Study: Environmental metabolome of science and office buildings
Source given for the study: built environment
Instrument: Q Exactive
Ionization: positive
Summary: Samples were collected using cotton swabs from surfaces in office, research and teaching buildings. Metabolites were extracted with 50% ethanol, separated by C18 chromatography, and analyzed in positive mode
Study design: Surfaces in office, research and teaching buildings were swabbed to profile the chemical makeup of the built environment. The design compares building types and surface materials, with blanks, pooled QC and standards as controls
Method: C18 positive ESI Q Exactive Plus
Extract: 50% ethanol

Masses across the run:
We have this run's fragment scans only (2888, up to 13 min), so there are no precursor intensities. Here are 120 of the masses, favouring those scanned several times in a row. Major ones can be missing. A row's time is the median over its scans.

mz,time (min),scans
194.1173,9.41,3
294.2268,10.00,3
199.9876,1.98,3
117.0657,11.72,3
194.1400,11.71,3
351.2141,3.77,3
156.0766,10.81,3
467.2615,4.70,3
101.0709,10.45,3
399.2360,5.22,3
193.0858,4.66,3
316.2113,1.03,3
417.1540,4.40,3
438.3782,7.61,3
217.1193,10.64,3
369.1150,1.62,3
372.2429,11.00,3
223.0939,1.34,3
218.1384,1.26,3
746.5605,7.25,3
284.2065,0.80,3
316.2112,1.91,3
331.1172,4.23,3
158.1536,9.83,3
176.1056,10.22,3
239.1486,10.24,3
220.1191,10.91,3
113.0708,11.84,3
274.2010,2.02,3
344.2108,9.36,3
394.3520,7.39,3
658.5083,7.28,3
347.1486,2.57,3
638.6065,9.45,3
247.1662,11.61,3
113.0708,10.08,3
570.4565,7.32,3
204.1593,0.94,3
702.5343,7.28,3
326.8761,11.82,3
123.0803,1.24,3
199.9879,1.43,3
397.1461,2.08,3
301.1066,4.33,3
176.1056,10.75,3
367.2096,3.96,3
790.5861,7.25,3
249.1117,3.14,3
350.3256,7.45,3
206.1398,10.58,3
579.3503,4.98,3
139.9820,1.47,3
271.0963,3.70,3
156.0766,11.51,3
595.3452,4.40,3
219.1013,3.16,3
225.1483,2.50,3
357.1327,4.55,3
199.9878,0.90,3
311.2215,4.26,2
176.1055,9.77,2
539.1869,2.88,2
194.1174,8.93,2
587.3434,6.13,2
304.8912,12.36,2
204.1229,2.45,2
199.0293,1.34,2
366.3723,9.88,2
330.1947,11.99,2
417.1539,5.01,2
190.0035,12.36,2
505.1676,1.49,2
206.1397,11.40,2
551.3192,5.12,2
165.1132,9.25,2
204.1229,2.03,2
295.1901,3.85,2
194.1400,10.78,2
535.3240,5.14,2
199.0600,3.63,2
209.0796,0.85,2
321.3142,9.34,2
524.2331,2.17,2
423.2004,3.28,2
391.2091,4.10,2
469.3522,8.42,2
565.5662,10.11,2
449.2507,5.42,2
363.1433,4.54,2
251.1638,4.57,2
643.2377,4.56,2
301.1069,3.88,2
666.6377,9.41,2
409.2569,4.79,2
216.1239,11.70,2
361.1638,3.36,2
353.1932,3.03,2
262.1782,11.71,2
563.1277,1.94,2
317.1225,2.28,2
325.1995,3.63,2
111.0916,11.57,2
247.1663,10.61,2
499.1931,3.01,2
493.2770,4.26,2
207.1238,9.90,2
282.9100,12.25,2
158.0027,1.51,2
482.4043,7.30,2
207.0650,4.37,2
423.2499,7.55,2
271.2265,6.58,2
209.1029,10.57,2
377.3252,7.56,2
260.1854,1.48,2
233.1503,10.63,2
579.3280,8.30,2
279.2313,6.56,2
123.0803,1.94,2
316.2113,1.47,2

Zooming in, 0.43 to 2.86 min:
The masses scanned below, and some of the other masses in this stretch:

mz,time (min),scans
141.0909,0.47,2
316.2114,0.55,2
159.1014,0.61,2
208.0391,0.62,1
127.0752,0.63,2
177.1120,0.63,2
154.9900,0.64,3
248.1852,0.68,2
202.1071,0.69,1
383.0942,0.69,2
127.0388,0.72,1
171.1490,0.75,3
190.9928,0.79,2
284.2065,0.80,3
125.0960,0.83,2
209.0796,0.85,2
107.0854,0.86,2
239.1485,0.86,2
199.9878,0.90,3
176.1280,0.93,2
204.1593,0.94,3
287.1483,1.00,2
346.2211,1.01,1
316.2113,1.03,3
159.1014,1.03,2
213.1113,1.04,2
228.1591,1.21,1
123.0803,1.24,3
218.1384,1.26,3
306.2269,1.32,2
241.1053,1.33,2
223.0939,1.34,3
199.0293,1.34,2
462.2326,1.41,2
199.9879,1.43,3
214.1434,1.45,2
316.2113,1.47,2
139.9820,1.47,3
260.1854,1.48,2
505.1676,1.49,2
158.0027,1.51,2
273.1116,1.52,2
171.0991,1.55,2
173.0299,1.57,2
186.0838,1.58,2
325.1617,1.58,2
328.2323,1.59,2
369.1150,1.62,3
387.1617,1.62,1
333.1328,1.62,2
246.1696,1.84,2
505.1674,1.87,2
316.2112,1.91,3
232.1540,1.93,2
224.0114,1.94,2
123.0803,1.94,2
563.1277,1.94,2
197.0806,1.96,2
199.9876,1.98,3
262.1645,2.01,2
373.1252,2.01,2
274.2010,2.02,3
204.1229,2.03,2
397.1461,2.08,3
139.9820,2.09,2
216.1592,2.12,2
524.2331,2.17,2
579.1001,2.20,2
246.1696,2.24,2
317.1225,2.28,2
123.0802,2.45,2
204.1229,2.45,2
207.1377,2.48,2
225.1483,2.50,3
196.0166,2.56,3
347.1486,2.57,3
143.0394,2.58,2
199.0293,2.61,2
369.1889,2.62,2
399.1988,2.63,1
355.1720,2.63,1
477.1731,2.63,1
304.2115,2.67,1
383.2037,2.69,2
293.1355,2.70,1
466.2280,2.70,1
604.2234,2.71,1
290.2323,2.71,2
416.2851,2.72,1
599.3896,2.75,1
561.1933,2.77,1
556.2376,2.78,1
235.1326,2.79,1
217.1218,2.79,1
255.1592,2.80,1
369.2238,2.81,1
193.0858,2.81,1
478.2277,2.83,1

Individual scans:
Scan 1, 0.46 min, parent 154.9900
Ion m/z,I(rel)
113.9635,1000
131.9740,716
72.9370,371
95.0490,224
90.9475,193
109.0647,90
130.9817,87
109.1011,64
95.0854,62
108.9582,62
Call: Reads as iron adduct ion (FeC4H7N2O+).

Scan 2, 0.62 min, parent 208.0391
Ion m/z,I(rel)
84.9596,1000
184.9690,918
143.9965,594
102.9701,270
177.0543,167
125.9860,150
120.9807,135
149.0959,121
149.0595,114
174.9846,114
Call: No formula scored well. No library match.

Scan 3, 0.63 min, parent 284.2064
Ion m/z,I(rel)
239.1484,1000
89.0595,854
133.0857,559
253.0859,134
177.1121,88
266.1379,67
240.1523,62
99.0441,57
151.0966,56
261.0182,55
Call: [M+NH4]+ of C12H26O6; best candidate, uncertain: 3,6,9,12,15-Pentaoxaheptadecan-1-ol, CCOCCOCCOCCOCCOCCO. Likely class: Organooxygen compounds.
Peak formulas, by exact mass: 239.1484 C10H23O6+; 151.0966 C6H15O4+; 133.0857 C6H13O3+; 99.0441 C5H7O2+; 89.0595 C4H9O2+
Possible structures for C12H26O6 [M+NH4]+ (probability): 3,6,9,12,15-Pentaoxaheptadecan-1-ol, CCOCCOCCOCCOCCOCCO 53%; something else 47%

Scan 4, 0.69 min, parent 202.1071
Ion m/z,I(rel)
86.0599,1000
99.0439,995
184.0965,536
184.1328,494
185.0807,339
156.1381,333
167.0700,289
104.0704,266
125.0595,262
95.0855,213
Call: Composition C9H16NO4+; not identified further.
Peak formulas, by exact mass: 185.0807 C9H13O4+; 184.0965 C9H14NO3+; 167.0700 C9H11O3+; 125.0595 C7H9O2+; 104.0704 C4H10NO2+; 99.0439 C5H7O2+; 95.0855 C7H11+; 86.0599 C4H8NO+

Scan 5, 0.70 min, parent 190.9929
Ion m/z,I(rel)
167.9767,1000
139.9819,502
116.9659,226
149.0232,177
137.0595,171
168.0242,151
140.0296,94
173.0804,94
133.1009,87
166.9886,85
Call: Likely inorganic or metal-containing ion.

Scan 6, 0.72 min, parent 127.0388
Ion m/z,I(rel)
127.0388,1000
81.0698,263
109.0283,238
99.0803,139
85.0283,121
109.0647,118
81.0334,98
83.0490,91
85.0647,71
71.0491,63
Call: Composition C6H7O3+; not identified further.

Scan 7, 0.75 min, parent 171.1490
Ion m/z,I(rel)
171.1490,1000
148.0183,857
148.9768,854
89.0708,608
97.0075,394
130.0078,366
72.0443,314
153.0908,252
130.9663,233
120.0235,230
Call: Composition C9H19N2O+; not identified further. This scan alone may not settle the call. Much of the strong signal is not assigned to this ion.

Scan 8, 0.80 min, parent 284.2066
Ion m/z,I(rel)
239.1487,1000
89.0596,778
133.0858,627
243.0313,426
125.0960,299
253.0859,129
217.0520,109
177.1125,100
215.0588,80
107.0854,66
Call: Ion C12H30NO6+, likely [M+NH4]+ of C12H26O6; structure open.
Peak formulas, by exact mass: 239.1487 C10H23O6+; 133.0858 C6H13O3+; 125.0960 C8H13O+; 107.0854 C8H11+; 89.0596 C4H9O2+

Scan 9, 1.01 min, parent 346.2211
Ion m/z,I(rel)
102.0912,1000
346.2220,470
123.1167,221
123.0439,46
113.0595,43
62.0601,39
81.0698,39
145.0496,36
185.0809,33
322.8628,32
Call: Ion C17H32NO6+, likely [M+H]+ of C17H31NO6; structure open.
Peak formulas, by exact mass: 346.2220 precursor; 123.1167 C9H15+; 123.0439 C7H7O2+; 113.0595 C6H9O2+; 102.0912 C5H12NO+
Possible structures for C17H31NO6 [M+H]+ (probability): CC1(C)CC(OC(=O)CCC(=O)OCCO)CC(C)(C)N1CCO (in silico) 16%; CC1(C)CC(OCCOC(=O)CCC(=O)O)CC(C)(C)N1CCO (in silico) 5%; something else 79%

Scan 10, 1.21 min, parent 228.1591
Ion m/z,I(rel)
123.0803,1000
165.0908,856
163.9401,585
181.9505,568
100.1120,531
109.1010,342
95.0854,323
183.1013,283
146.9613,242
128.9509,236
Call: Composition C12H22NO3+; not identified further.
Peak formulas, by exact mass: 183.1013 C10H15O3+; 165.0908 C10H13O2+; 123.0803 C8H11O+; 109.1010 C8H13+; 95.0854 C7H11+

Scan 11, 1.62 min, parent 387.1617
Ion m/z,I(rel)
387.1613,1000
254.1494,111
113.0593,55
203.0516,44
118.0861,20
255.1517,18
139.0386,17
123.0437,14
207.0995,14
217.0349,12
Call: Mass differences fit C6H12O6 to 207.0995. By mass alone: 139.0386 C7H7O3+, 123.0437 C7H7O2+, 118.0861 C5H12NO2+, 113.0593 C6H9O2+. No formula scored well. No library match.

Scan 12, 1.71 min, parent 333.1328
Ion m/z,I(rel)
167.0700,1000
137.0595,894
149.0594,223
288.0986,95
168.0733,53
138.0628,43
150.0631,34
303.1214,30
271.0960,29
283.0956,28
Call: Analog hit: Epiafzelechin Trimethyl Ether | COc1ccc(C2Oc3cc(OC)cc(OC)c3CC2O)cc1 | [M+H]+ | delta +15.9949 | +O. Formula C18H20O6, [M+H]+. Treat the relationship as a lead only.
Peak formulas, by exact mass: 167.0700 C9H11O3+; 137.0595 C8H9O2+

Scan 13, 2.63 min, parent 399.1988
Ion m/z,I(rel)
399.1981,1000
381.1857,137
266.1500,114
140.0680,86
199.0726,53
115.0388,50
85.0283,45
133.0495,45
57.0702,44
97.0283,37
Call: Ion C18H32NaO8+, likely [M+Na]+ of C18H32O8; structure open.
Peak formulas, by exact mass: 399.1981 precursor; 266.1500 C15H22O4+•; 133.0495 C5H9O4+; 115.0388 C5H7O3+; 97.0283 C5H5O2+; 85.0283 C4H5O2+; 57.0702 C4H9+

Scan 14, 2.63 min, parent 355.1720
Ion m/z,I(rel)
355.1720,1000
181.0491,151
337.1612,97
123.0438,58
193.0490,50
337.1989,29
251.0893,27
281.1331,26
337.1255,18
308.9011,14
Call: Ion C16H28NaO7+, likely [M+Na]+ of C16H28O7; structure open.
Peak formulas, by exact mass: 355.1720 precursor; 337.1612 C16H26NaO6+; 251.0893 C11H16NaO5+; 193.0490 C10H9O4+; 181.0491 C9H9O4+; 123.0438 C7H7O2+

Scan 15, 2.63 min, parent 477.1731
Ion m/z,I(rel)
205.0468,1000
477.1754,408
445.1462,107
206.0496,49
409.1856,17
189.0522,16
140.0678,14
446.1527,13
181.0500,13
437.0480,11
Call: Ion C22H30NaO10+, likely [M+Na]+ of C22H30O10; structure open.
Peak formulas, by exact mass: 477.1754 precursor; 445.1462 C21H26NaO9+; 205.0468 C9H10NaO4+
Possible structures for C22H30O10 [M+Na]+ (probability): COc1cc(O)cc(C(OC)C(CO)Oc2c(OC)cc(C(O)C(O)CO)cc2OC)c1 7%; COc1cc(C(O)C(CO)Oc2c(OC)cc(CC(O)CO)cc2OC)cc(OC)c1O 3%; something else 90%

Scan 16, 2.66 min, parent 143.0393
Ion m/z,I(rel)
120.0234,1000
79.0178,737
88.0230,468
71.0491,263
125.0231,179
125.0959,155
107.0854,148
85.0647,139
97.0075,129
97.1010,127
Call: By mass alone: 71.0491 C4H7O+. No formula scored well. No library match.

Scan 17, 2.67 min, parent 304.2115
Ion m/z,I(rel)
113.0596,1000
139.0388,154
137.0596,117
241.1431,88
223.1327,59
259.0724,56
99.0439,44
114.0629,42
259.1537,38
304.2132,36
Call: Ion C15H30NO5+, likely [M+NH4]+ of C15H26O5; structure open.
Peak formulas, by exact mass: 304.2132 precursor; 241.1431 C13H21O4+; 223.1327 C13H19O3+; 139.0388 C7H7O3+; 137.0596 C8H9O2+; 113.0596 C6H9O2+; 99.0439 C5H7O2+

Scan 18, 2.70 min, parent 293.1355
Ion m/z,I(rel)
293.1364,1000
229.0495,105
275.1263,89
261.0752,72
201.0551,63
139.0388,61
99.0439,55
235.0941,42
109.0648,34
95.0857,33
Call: Ion C14H22NaO5+, likely [M+Na]+ of C14H22O5; structure open.
Peak formulas, by exact mass: 293.1364 precursor; 235.0941 C11H16NaO4+; 139.0388 C7H7O3+; 109.0648 C7H9O+; 99.0439 C5H7O2+; 95.0857 C7H11+

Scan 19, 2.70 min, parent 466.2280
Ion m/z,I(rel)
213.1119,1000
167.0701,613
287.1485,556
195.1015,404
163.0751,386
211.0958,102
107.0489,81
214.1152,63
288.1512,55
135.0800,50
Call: Ion C20H36NO11+, likely [M+NH4]+ of C20H32O11; structure open.
Peak formulas, by exact mass: 287.1485 C14H23O6+; 213.1119 C11H17O4+; 211.0958 C11H15O4+; 195.1015 C11H15O3+; 167.0701 C9H11O3+; 163.0751 C10H11O2+; 135.0800 C9H11O+; 107.0489 C7H7O+
Possible structures for C20H32O11 [M+NH4]+ (probability): COc1cc(CCCO)cc(OC)c1OC(CO)COC1OC(CO)C(O)C(O)C1O (in silico) 14%; COc1cc(OC(CO)COC2OC(CO)C(O)C(O)C2O)c(OC)cc1CCCO 6%; something else 80%

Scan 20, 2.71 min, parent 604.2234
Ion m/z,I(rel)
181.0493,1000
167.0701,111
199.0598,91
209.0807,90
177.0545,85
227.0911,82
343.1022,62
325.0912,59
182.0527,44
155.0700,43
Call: Ion C26H38NO15+, likely [M+NH4]+ of C26H34O15; structure open.
Peak formulas, by exact mass: 343.1022 C15H19O9+; 325.0912 C15H17O8+; 227.0911 C11H15O5+; 209.0807 C11H13O4+; 199.0598 C9H11O5+; 181.0493 C9H9O4+; 177.0545 C10H9O3+; 167.0701 C9H11O3+; 155.0700 C8H11O3+
Possible structures for C26H34O15 [M+NH4]+ (probability): COc1cc(C(=O)OCC2OC(OC(CO)C(O)c3cc(OC)c(O)c(OC)c3)C(O)C(O)C2O)cc(OC)c1O 45%; COc1cc(C(=O)OCC2OC(Oc3c(OC)cc(C(O)C(O)CO)cc3OC)C(O)C(O)C2O)cc(OC)c1O (in silico) 10%; something else 45%

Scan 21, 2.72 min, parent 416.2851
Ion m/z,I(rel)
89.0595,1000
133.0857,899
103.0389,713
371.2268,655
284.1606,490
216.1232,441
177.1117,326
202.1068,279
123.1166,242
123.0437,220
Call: Tentative composition C18H42NO9+. This scan alone may not settle the call.
Peak formulas, by exact mass: 371.2268 C16H35O9+; 284.1606 C15H24O5+•; 216.1232 C10H18NO4+; 202.1068 C9H16NO4+; 177.1117 C8H17O4+; 133.0857 C6H13O3+; 123.1166 C9H15+; 123.0437 C7H7O2+; 103.0389 C4H7O3+; 89.0595 C4H9O2+

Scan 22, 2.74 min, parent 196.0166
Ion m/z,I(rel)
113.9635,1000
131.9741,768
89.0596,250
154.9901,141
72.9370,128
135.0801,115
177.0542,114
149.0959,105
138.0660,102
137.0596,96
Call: Reads as iron adduct ion (FeC6H10N3O+).

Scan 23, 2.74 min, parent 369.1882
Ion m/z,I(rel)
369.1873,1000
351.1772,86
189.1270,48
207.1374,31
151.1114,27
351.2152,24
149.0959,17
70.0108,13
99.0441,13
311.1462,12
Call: Mass differences fit H2O to 351.1772. Tentative formulas, best first: C17H30NaO7+ 0.85. Top candidate: [M+Na]+ of C17H30O7. Assuming C17H30NaO7+: assigned product ions: 351.1772 C17H28NaO6+, 311.1462 C14H24NaO6+, 207.1374 C13H19O2+, 189.1270 C13H17O+, 151.1114 C10H15O+, 149.0959 C10H13O+, 99.0441 C5H7O2+. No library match.

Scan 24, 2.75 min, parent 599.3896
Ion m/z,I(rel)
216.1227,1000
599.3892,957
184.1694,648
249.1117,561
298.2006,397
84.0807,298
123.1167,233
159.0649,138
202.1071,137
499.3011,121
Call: Tentative composition C31H55N2O9+.
Peak formulas, by exact mass: 599.3892 precursor; 499.3011 C25H43N2O8+; 298.2006 C16H28NO4+; 249.1117 C14H17O4+; 216.1227 C10H18NO4+; 202.1071 C9H16NO4+; 184.1694 C11H22NO+; 159.0649 C7H11O4+; 123.1167 C9H15+; 84.0807 C5H10N+

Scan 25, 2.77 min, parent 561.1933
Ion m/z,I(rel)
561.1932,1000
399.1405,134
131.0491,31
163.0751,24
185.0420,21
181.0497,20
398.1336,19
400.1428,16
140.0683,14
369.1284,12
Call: Ion C26H34NaO12+, likely [M+Na]+ of C26H34O12; structure open.
Peak formulas, by exact mass: 561.1932 precursor; 399.1405 C20H24NaO7+; 398.1336 C20H23NaO7+•; 185.0420 C6H10NaO5+; 181.0497 C9H9O4+; 163.0751 C10H11O2+; 131.0491 C9H7O+

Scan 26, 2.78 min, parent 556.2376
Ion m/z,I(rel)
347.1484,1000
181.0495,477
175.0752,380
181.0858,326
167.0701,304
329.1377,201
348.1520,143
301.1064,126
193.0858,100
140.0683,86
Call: Appears at about the same time as scan 25, and together they fit one molecule, C26H34O12, as [M+Na]+ there and [M+NH4]+ here. The ion is then C26H38NO12+.
Peak formulas, by exact mass: 347.1484 C19H23O6+; 329.1377 C19H21O5+; 301.1064 C17H17O5+; 193.0858 C11H13O3+; 181.0858 C10H13O3+; 181.0495 C9H9O4+; 175.0752 C11H11O2+; 167.0701 C9H11O3+

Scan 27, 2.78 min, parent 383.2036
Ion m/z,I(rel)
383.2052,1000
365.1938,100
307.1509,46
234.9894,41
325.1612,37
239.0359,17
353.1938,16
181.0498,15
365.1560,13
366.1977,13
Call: Ion C18H32NaO7+, likely [M+Na]+ of C18H32O7; structure open.
Peak formulas, by exact mass: 383.2052 precursor; 365.1938 C18H30NaO6+; 353.1938 C17H30NaO6+; 325.1612 C15H26NaO6+; 307.1509 C15H24NaO5+; 181.0498 C9H9O4+

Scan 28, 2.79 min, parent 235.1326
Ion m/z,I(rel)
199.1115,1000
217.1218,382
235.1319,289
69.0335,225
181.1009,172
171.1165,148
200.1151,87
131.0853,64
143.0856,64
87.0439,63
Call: Composition C14H19O3+; not identified further.
Peak formulas, by exact mass: 235.1319 precursor; 217.1218 C14H17O2+; 199.1115 C14H15O+; 181.1009 C14H13+; 171.1165 C13H15+; 143.0856 C11H11+; 131.0853 C10H11+; 87.0439 C4H7O2+; 69.0335 C4H5O+

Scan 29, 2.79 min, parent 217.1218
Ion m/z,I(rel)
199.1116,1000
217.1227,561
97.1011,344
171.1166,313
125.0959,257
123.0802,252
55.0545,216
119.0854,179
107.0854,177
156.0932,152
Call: Composition C14H17O2+; not identified further.
Peak formulas, by exact mass: 217.1227 precursor; 199.1116 C14H15O+; 171.1166 C13H15+; 156.0932 C12H12+•; 125.0959 C8H13O+; 123.0802 C8H11O+; 119.0854 C9H11+; 107.0854 C8H11+; 97.1011 C7H13+; 55.0545 C4H7+

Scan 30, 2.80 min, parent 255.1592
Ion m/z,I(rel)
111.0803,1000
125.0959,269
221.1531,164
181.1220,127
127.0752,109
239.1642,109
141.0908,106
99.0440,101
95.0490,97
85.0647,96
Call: Composition C14H23O4+; not identified further. This ion alone may not settle the call.
Peak formulas, by exact mass: 181.1220 C11H17O2+; 141.0908 C8H13O2+; 127.0752 C7H11O2+; 125.0959 C8H13O+; 111.0803 C7H11O+; 99.0440 C5H7O2+; 95.0490 C6H7O+; 85.0647 C5H9O+

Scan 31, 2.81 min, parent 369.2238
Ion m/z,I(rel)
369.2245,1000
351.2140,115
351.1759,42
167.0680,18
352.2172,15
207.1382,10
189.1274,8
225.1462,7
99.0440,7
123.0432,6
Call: Ion C18H34NaO6+, likely [M+Na]+ of C18H34O6; structure open.
Peak formulas, by exact mass: 369.2245 precursor; 351.2140 C18H32NaO5+; 225.1462 C11H22NaO3+; 189.1274 C13H17O+; 167.0680 C7H12NaO3+; 123.0432 C7H7O2+; 99.0440 C5H7O2+
Possible structures for C18H34O6 [M+Na]+ (probability): Phloionic acid, O=C(O)CCCCCCCC(O)C(O)CCCCCCCC(=O)O 14%; 13-(2,3-dihydroxycyclopentyl)-6,7-dihydroxytridecanoic acid, O=C(O)CCCCC(O)C(O)CCCCCCC1CCC(O)C1O 3%; something else 83%

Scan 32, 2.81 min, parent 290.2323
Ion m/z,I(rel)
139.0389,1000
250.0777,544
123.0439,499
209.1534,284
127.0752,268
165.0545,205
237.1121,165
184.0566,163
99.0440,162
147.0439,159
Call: Tentative composition C15H32NO4+.

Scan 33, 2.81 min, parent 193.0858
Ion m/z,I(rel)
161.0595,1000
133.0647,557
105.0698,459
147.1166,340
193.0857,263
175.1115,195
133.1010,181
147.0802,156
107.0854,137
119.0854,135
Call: Composition C11H13O3+; not identified further.
Peak formulas, by exact mass: 193.0857 precursor; 161.0595 C10H9O2+; 147.0802 C10H11O+; 133.0647 C9H9O+; 119.0854 C9H11+; 107.0854 C8H11+; 105.0698 C8H9+

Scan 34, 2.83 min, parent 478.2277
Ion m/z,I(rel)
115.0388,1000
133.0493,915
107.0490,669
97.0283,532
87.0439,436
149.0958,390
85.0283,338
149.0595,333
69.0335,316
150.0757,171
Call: C21H32O11, [M+NH4]+, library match (level 2). SMILES CC(CCc1ccc(O)cc1)OC1OC(COC2OCC(O)(CO)C2O)C(O)C(O)C1O Isomers are not excluded.
Peak formulas, by exact mass: 150.0757 C5H12NO4+; 149.0958 C10H13O+; 149.0595 C9H9O2+; 133.0493 C5H9O4+; 115.0388 C5H7O3+; 107.0490 C7H7O+; 97.0283 C5H5O2+; 87.0439 C4H7O2+; 85.0283 C4H5O2+; 69.0335 C4H5O+

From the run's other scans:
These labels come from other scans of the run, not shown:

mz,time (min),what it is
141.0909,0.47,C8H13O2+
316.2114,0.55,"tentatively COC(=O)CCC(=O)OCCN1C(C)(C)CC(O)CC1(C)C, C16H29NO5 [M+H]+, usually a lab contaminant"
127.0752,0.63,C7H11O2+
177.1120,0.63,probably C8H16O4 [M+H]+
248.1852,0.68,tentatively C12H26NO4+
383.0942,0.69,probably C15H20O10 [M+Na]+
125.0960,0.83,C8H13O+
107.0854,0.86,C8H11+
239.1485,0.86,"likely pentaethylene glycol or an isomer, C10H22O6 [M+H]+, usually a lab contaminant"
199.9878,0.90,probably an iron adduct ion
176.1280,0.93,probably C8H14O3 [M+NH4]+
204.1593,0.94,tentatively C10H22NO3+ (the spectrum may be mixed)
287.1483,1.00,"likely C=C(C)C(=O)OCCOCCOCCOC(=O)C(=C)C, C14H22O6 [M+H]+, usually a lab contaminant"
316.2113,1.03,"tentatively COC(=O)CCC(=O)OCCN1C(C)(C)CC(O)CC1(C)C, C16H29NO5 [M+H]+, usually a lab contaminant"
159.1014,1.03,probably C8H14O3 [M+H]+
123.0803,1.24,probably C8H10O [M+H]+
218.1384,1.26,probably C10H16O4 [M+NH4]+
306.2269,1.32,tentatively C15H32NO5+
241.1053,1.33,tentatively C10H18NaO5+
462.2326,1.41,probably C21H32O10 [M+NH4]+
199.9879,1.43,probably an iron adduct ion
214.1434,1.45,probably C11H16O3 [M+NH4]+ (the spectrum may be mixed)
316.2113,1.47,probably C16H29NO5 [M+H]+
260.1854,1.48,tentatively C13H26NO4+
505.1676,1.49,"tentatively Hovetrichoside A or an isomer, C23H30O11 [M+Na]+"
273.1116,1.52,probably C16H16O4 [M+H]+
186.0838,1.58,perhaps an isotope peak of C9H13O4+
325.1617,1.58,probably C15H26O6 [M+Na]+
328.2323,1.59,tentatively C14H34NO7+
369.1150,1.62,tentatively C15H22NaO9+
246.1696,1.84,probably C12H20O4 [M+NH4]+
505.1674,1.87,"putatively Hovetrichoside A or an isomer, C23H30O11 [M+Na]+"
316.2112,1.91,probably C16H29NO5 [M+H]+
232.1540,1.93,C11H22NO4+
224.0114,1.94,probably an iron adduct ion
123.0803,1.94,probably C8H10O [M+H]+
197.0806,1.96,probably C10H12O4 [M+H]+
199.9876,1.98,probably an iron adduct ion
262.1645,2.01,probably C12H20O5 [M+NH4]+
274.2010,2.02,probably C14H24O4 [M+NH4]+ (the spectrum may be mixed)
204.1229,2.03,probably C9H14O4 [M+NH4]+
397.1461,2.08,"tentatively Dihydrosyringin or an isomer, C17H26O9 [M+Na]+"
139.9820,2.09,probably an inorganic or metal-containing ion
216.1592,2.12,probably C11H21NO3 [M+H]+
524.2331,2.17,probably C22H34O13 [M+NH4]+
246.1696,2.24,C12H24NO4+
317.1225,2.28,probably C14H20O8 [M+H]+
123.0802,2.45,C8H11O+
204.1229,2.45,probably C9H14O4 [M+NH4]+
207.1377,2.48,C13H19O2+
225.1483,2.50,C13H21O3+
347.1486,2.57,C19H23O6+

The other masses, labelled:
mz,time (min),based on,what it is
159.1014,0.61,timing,probably [M+H-H2O]+ of the molecule that gives 177.1120 (C8H16O4)
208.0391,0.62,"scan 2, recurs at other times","unlabelled (perhaps background, or a peak's tail)"
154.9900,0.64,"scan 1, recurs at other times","probably an iron adduct ion (perhaps background, or a peak's tail)"
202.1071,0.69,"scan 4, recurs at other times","C9H16NO4+ (perhaps background, or a peak's tail)"
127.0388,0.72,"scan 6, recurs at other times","probably C6H7O3+ (perhaps background, or a peak's tail)"
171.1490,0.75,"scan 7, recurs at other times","probably C9H19N2O+ (the spectrum may be mixed) (perhaps background, or a peak's tail)"
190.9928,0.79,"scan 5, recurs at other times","probably an inorganic or metal-containing ion (perhaps background, or a peak's tail)"
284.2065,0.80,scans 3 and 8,"tentatively 3,6,9,12,15-Pentaoxaheptadecan-1-ol, C12H26O6 [M+NH4]+, usually a lab contaminant"
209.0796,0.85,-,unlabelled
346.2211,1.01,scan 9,probably C17H31NO6 [M+H]+
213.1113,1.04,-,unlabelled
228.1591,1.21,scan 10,C12H22NO3+
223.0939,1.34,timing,probably [M+Na]+ of the molecule that gives 218.1384 (C10H16O4)
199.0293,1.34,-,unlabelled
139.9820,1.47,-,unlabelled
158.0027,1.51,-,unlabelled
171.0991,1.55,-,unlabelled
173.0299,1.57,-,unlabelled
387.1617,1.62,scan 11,unlabelled
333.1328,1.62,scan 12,probably C18H20O6 [M+H]+
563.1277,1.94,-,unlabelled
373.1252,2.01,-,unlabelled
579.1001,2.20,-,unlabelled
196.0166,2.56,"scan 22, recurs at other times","probably an iron adduct ion (perhaps background, or a peak's tail)"
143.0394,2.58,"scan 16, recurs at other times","unlabelled (perhaps background, or a peak's tail)"
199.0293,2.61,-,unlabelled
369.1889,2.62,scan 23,unlabelled
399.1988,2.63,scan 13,probably C18H32O8 [M+Na]+
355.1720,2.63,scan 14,probably C16H28O7 [M+Na]+
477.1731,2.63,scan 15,probably C22H30O10 [M+Na]+
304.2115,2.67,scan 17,probably C15H26O5 [M+NH4]+
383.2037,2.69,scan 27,probably C18H32O7 [M+Na]+
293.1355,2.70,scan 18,probably C14H22O5 [M+Na]+
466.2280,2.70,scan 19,probably C20H32O11 [M+NH4]+
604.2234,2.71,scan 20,probably C26H34O15 [M+NH4]+
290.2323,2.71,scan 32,tentatively C15H32NO4+
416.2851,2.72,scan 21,tentatively C18H42NO9+
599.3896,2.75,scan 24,tentatively C31H55N2O9+
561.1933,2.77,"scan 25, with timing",probably [M+Na]+ of the molecule that gives 556.2376 (C26H34O12)
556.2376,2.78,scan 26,probably C26H34O12 [M+NH4]+
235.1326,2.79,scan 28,C14H19O3+
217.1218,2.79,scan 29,C14H17O2+
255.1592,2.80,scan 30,probably C14H23O4+
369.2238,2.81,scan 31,probably C18H34O6 [M+Na]+
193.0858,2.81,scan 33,C11H13O3+
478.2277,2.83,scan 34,"putatively CC(CCc1ccc(O)cc1)OC1OC(COC2OCC(O)(CO)C2O)C(O)C(O)C1O or an isomer, C21H32O11 [M+NH4]+"

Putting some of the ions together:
- At 0.63 min, 2 masses probably come from one molecule, C8H16O4: 177.1120 [M+H]+ and 159.1014 [M+H-H2O]+.
- At 1.26 min, 2 masses probably come from one molecule, C10H16O4: 218.1384 [M+NH4]+ and 223.0939 [M+Na]+.
- At 2.78 min, 2 masses probably come from one molecule, C26H34O12: 556.2376 [M+NH4]+ and 561.1933 [M+Na]+.